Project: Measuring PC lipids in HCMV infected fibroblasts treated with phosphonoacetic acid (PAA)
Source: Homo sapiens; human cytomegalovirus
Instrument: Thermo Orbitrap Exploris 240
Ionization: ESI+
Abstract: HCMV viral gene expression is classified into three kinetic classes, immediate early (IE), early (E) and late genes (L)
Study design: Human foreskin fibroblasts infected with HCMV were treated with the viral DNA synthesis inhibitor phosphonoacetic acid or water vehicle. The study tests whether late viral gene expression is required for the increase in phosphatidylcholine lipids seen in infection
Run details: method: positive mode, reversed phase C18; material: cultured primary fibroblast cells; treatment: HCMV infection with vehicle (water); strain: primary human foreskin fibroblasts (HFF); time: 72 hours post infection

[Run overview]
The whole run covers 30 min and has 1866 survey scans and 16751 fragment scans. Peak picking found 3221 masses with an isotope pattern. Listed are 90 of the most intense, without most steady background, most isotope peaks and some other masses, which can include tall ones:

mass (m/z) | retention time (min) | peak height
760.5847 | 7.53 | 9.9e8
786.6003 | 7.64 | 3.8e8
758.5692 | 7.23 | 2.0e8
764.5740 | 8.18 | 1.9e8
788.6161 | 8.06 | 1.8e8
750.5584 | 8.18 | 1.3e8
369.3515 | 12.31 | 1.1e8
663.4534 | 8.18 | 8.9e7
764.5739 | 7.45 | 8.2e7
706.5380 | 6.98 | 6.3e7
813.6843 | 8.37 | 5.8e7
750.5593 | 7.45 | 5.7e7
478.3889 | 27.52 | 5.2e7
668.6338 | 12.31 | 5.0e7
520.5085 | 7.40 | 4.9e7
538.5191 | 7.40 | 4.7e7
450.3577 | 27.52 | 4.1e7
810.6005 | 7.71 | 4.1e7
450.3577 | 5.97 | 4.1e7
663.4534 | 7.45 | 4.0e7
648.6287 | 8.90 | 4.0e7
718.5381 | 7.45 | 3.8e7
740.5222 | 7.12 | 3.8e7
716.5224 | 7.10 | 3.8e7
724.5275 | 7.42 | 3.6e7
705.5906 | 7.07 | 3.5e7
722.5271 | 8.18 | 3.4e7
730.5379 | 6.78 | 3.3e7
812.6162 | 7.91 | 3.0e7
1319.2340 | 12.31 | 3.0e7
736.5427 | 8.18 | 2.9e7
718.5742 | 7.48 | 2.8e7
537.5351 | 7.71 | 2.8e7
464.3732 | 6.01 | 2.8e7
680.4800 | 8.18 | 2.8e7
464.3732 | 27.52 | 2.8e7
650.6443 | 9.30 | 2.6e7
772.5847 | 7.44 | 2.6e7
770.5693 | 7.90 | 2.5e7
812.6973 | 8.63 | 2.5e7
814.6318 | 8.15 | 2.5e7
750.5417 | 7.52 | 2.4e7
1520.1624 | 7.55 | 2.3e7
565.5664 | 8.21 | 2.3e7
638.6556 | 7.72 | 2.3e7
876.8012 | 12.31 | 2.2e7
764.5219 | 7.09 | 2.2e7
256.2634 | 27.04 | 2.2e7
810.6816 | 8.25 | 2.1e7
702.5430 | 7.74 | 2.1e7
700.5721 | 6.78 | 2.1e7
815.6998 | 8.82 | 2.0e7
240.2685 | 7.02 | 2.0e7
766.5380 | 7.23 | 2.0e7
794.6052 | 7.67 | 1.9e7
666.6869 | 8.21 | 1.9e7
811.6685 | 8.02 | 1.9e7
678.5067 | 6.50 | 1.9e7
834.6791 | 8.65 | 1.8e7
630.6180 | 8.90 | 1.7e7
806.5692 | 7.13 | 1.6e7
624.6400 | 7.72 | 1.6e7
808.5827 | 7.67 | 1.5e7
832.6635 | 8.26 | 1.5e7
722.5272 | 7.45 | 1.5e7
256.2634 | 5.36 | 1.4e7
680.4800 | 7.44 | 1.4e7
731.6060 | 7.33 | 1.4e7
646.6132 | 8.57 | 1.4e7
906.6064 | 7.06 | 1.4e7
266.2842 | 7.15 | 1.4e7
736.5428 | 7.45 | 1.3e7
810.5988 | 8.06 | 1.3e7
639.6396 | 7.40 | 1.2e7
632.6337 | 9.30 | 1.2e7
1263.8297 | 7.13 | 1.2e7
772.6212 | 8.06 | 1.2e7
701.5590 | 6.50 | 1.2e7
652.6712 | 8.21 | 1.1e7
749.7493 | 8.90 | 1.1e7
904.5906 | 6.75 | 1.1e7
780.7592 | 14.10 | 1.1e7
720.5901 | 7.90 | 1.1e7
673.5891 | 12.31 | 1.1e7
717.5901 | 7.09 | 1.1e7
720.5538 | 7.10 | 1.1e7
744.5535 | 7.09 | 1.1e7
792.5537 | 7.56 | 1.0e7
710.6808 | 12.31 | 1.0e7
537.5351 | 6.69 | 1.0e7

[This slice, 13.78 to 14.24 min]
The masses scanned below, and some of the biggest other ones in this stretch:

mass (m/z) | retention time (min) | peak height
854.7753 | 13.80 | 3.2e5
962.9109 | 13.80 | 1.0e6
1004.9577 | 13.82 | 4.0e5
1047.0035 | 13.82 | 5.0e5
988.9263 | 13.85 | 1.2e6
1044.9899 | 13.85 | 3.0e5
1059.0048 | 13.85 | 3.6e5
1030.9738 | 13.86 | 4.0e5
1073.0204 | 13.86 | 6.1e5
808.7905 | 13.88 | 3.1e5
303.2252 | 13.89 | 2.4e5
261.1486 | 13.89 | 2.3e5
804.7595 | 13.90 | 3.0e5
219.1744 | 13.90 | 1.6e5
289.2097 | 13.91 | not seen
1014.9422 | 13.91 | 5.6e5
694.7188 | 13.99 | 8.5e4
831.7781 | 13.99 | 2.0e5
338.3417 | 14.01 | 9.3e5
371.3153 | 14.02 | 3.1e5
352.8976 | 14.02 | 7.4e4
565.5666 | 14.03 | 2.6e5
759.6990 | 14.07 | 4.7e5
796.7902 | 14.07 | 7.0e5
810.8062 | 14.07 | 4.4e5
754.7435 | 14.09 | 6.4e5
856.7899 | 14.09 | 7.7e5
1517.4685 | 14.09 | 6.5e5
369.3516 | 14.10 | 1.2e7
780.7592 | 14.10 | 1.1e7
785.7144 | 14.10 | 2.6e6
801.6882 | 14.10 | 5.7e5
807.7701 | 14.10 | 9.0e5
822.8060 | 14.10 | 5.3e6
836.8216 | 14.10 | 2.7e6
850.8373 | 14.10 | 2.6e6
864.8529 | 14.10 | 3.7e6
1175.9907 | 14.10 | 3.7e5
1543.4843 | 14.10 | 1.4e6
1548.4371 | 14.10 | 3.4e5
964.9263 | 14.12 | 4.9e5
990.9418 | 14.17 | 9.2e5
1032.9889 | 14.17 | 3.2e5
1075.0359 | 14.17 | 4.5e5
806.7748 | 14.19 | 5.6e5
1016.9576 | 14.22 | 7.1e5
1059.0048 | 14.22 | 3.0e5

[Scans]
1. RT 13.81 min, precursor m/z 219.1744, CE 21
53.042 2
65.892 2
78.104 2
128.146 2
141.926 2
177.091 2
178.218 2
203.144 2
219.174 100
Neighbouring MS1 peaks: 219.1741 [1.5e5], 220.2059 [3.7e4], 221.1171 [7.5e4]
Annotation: Tentative composition C15H23O+. This scan alone may not settle the call.

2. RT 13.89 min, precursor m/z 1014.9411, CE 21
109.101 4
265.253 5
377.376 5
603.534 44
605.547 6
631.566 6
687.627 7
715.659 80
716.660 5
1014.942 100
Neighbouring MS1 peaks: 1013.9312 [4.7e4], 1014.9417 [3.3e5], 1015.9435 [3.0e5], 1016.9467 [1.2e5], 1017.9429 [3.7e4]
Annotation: Lipid: TG 62:3 (C65H120O6, [M+NH4]+). Sum composition; the individual chains are not resolved.
Assigned peaks:
1014.942 = precursor
715.659 = C47H87O4+
687.627 = C45H83O4+
631.566 = C41H75O4+
603.534 = C39H71O4+
265.253 = C18H33O+
109.101 = C8H13+

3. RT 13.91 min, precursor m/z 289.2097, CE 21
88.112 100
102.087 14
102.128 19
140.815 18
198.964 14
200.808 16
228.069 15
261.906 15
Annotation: Formula: undetermined. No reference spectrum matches.

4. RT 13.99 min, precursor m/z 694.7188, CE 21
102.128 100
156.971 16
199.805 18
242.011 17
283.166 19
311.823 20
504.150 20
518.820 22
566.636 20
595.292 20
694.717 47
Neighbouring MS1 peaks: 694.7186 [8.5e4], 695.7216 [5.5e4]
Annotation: Formula candidates: C44H92N3O2+ 0.08. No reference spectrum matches.

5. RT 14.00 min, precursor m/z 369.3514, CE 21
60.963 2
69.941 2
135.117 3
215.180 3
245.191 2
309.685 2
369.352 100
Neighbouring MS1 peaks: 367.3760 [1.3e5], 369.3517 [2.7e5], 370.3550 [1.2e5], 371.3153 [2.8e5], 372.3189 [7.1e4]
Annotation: Ion formula C27H45+; adduct and structure open. This scan alone may not settle the call.

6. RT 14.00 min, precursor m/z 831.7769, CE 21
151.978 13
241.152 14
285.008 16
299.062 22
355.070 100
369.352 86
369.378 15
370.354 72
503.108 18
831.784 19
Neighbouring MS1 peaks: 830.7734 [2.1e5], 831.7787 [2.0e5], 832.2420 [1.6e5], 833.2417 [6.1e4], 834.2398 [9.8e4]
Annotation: Reads as siloxane background ion.

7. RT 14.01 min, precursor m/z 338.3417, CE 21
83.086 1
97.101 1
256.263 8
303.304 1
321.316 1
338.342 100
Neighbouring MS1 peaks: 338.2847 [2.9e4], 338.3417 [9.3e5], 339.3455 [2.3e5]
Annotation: Likely formula C22H43NO ([M+H]+, ion C22H44NO+).
Structure candidates for C22H43NO [M+H]+, most likely first:
N-cyclohexylhexadecanamide, CCCCCCCCCCCCCCCC(=O)NC1CCCCC1 11%
something else 89%
Assigned peaks:
338.342 = precursor
321.316 = C22H41O+
303.304 = C22H39+
256.263 = C16H34NO+
97.101 = C7H13+
83.086 = C6H11+

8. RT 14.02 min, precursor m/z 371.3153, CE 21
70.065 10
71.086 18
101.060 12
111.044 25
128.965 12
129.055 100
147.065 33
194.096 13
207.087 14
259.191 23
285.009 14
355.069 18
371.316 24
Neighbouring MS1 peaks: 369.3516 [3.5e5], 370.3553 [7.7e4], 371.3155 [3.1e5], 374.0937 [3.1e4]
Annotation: Formula: undetermined. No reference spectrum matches.

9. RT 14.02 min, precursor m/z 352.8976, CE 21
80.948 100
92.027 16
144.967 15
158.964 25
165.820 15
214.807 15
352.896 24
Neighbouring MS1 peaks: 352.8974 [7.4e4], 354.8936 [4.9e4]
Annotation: Reads as inorganic or metal-containing ion.

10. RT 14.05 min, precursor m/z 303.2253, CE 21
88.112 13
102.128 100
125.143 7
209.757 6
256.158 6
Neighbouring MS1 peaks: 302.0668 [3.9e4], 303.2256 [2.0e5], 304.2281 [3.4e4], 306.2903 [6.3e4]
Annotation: Formula: undetermined. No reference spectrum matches.

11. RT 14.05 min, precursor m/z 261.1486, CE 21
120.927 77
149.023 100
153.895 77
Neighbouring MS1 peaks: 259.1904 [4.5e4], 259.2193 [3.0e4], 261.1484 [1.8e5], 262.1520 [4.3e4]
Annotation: Tentative composition C16H21O3+.

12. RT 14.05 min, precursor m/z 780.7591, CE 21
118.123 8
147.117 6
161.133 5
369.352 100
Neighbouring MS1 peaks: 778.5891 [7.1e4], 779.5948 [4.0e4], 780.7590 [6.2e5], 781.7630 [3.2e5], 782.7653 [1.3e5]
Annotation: Ion formula C53H98NO2+; adduct and structure open.
Assigned peaks:
369.352 = C27H45+
161.133 = C12H17+
147.117 = C11H15+

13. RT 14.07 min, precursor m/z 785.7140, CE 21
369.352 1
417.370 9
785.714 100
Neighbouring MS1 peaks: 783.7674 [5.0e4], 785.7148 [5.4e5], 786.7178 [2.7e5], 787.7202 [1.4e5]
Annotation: Appears at about the same time as scan 12, and together they fit one molecule, C53H94O2, as [M+NH4]+ there and [M+Na]+ here. Probably CE 26:1, C53H94O2, as [M+Na]+.
Assigned peaks:
785.714 = precursor
417.370 = C26H50NaO2+
369.352 = C27H45+

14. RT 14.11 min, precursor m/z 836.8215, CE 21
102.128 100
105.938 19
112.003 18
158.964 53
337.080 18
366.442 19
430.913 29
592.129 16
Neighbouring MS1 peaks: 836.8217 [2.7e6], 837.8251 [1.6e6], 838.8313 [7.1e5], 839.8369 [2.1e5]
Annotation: Formula: undetermined. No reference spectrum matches.

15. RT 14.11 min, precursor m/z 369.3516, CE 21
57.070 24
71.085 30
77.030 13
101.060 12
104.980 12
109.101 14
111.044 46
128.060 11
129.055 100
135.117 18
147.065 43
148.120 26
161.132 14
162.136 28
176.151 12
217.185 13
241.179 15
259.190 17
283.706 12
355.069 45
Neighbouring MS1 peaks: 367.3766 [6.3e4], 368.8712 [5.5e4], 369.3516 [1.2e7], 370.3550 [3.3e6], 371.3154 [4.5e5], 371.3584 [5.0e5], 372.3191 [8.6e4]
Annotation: Ion formula C27H45+; adduct and structure open. This scan alone may not settle the call. Some main peaks are unassigned, so the spectrum may be mixed.

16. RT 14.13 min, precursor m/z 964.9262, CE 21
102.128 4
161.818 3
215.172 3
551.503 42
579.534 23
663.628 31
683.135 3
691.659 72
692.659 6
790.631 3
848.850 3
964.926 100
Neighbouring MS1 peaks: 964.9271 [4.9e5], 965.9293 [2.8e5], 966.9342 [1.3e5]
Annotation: Level 3: TG 58:0 | C61H118O6 | [M+NH4]+.
Assigned peaks:
964.926 = precursor
691.659 = C45H87O4+
663.628 = C43H83O4+
579.534 = C37H71O4+
551.503 = C35H67O4+
102.128 = C6H16N+

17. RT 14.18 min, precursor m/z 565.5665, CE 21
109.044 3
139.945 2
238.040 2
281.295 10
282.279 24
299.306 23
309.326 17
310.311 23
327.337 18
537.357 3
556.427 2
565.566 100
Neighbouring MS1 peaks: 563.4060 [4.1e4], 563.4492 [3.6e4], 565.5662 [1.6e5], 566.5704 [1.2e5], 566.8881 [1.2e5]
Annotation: [M+H]+ of C36H72N2O2; probably N-[2-(hexadecanoylamino)ethyl]octadecanamide, CCCCCCCCCCCCCCCCCC(=O)NCCNC(=O)CCCCCCCCCCCCCCC or a near isomer.
Assigned peaks:
565.566 = precursor
327.337 = C20H43N2O+
310.311 = C20H40NO+
309.326 = C20H41N2+
299.306 = C18H39N2O+
282.279 = C18H36NO+
281.295 = C18H37N2+

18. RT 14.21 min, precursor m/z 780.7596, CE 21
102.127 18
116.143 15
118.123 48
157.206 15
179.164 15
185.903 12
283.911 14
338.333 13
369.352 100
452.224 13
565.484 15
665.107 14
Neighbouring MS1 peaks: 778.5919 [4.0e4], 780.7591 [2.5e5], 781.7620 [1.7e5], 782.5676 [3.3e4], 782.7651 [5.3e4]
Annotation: Comes out with scan 13, and together they fit one molecule, C53H94O2, as [M+Na]+ there and [M+NH4]+ here. That would make the ion C53H98NO2+.
Assigned peaks:
369.352 = C27H45+

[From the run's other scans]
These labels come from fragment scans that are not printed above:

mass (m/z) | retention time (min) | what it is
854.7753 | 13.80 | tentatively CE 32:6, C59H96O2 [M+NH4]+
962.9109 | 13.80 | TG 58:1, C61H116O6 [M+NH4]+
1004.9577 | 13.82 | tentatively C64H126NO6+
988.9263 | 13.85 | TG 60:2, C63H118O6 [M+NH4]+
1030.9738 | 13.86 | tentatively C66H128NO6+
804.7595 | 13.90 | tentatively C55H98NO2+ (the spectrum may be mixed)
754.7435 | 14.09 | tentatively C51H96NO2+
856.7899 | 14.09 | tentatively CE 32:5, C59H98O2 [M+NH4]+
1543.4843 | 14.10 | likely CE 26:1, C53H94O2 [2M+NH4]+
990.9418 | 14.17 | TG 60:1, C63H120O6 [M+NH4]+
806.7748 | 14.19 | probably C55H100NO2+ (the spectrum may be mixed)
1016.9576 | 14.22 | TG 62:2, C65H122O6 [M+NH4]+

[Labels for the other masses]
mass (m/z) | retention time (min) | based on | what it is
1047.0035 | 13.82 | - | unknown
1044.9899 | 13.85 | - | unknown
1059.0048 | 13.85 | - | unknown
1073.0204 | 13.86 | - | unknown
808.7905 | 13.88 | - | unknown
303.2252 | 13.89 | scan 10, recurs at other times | unknown (perhaps background, or a peak's tail)
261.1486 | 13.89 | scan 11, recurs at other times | tentatively C16H21O3+ (perhaps background, or a peak's tail)
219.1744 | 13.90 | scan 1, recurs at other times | tentatively C15H23O+ (perhaps background, or a peak's tail)
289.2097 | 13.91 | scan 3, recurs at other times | unknown (perhaps background, or a peak's tail)
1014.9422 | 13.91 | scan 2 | TG 62:3, C65H120O6 [M+NH4]+
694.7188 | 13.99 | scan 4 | unknown
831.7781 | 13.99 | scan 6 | probably a siloxane background ion
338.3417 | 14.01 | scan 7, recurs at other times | probably C22H43NO [M+H]+ (perhaps background, or a peak's tail)
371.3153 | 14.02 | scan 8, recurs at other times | unknown (perhaps background, or a peak's tail)
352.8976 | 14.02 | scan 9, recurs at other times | probably an inorganic or metal-containing ion (perhaps background, or a peak's tail)
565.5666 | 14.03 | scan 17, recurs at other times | likely N-[2-(hexadecanoylamino)ethyl]octadecanamide or an isomer, C36H72N2O2 [M+H]+, usually a lab contaminant (perhaps background, or a peak's tail)
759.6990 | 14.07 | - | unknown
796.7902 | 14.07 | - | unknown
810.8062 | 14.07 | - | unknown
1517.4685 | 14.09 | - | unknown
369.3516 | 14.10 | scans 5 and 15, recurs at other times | probably C27H45+ (perhaps background, or a peak's tail)
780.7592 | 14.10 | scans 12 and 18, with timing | probably [M+NH4]+ of the molecule that gives 785.7144 (likely CE 26:1)
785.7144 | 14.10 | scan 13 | likely CE 26:1, C53H94O2 [M+Na]+
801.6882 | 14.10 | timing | probably [M+K]+ of the molecule that gives 785.7144 (likely CE 26:1)
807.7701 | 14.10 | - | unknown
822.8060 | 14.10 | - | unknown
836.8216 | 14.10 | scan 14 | unknown
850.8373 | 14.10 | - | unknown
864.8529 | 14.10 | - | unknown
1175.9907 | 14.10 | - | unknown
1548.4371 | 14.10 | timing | probably [2M+Na]+ of the molecule that gives 785.7144 (likely CE 26:1)
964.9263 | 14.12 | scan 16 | TG 58:0, C61H118O6 [M+NH4]+
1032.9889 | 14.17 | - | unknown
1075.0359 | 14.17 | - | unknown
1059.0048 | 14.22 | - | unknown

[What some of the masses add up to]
- At 14.10 min, 4 masses probably come from one molecule, likely CE 26:1 (C53H94O2): 785.7144 [M+Na]+, 780.7592 [M+NH4]+, 801.6882 [M+K]+ and 1548.4371 [2M+Na]+.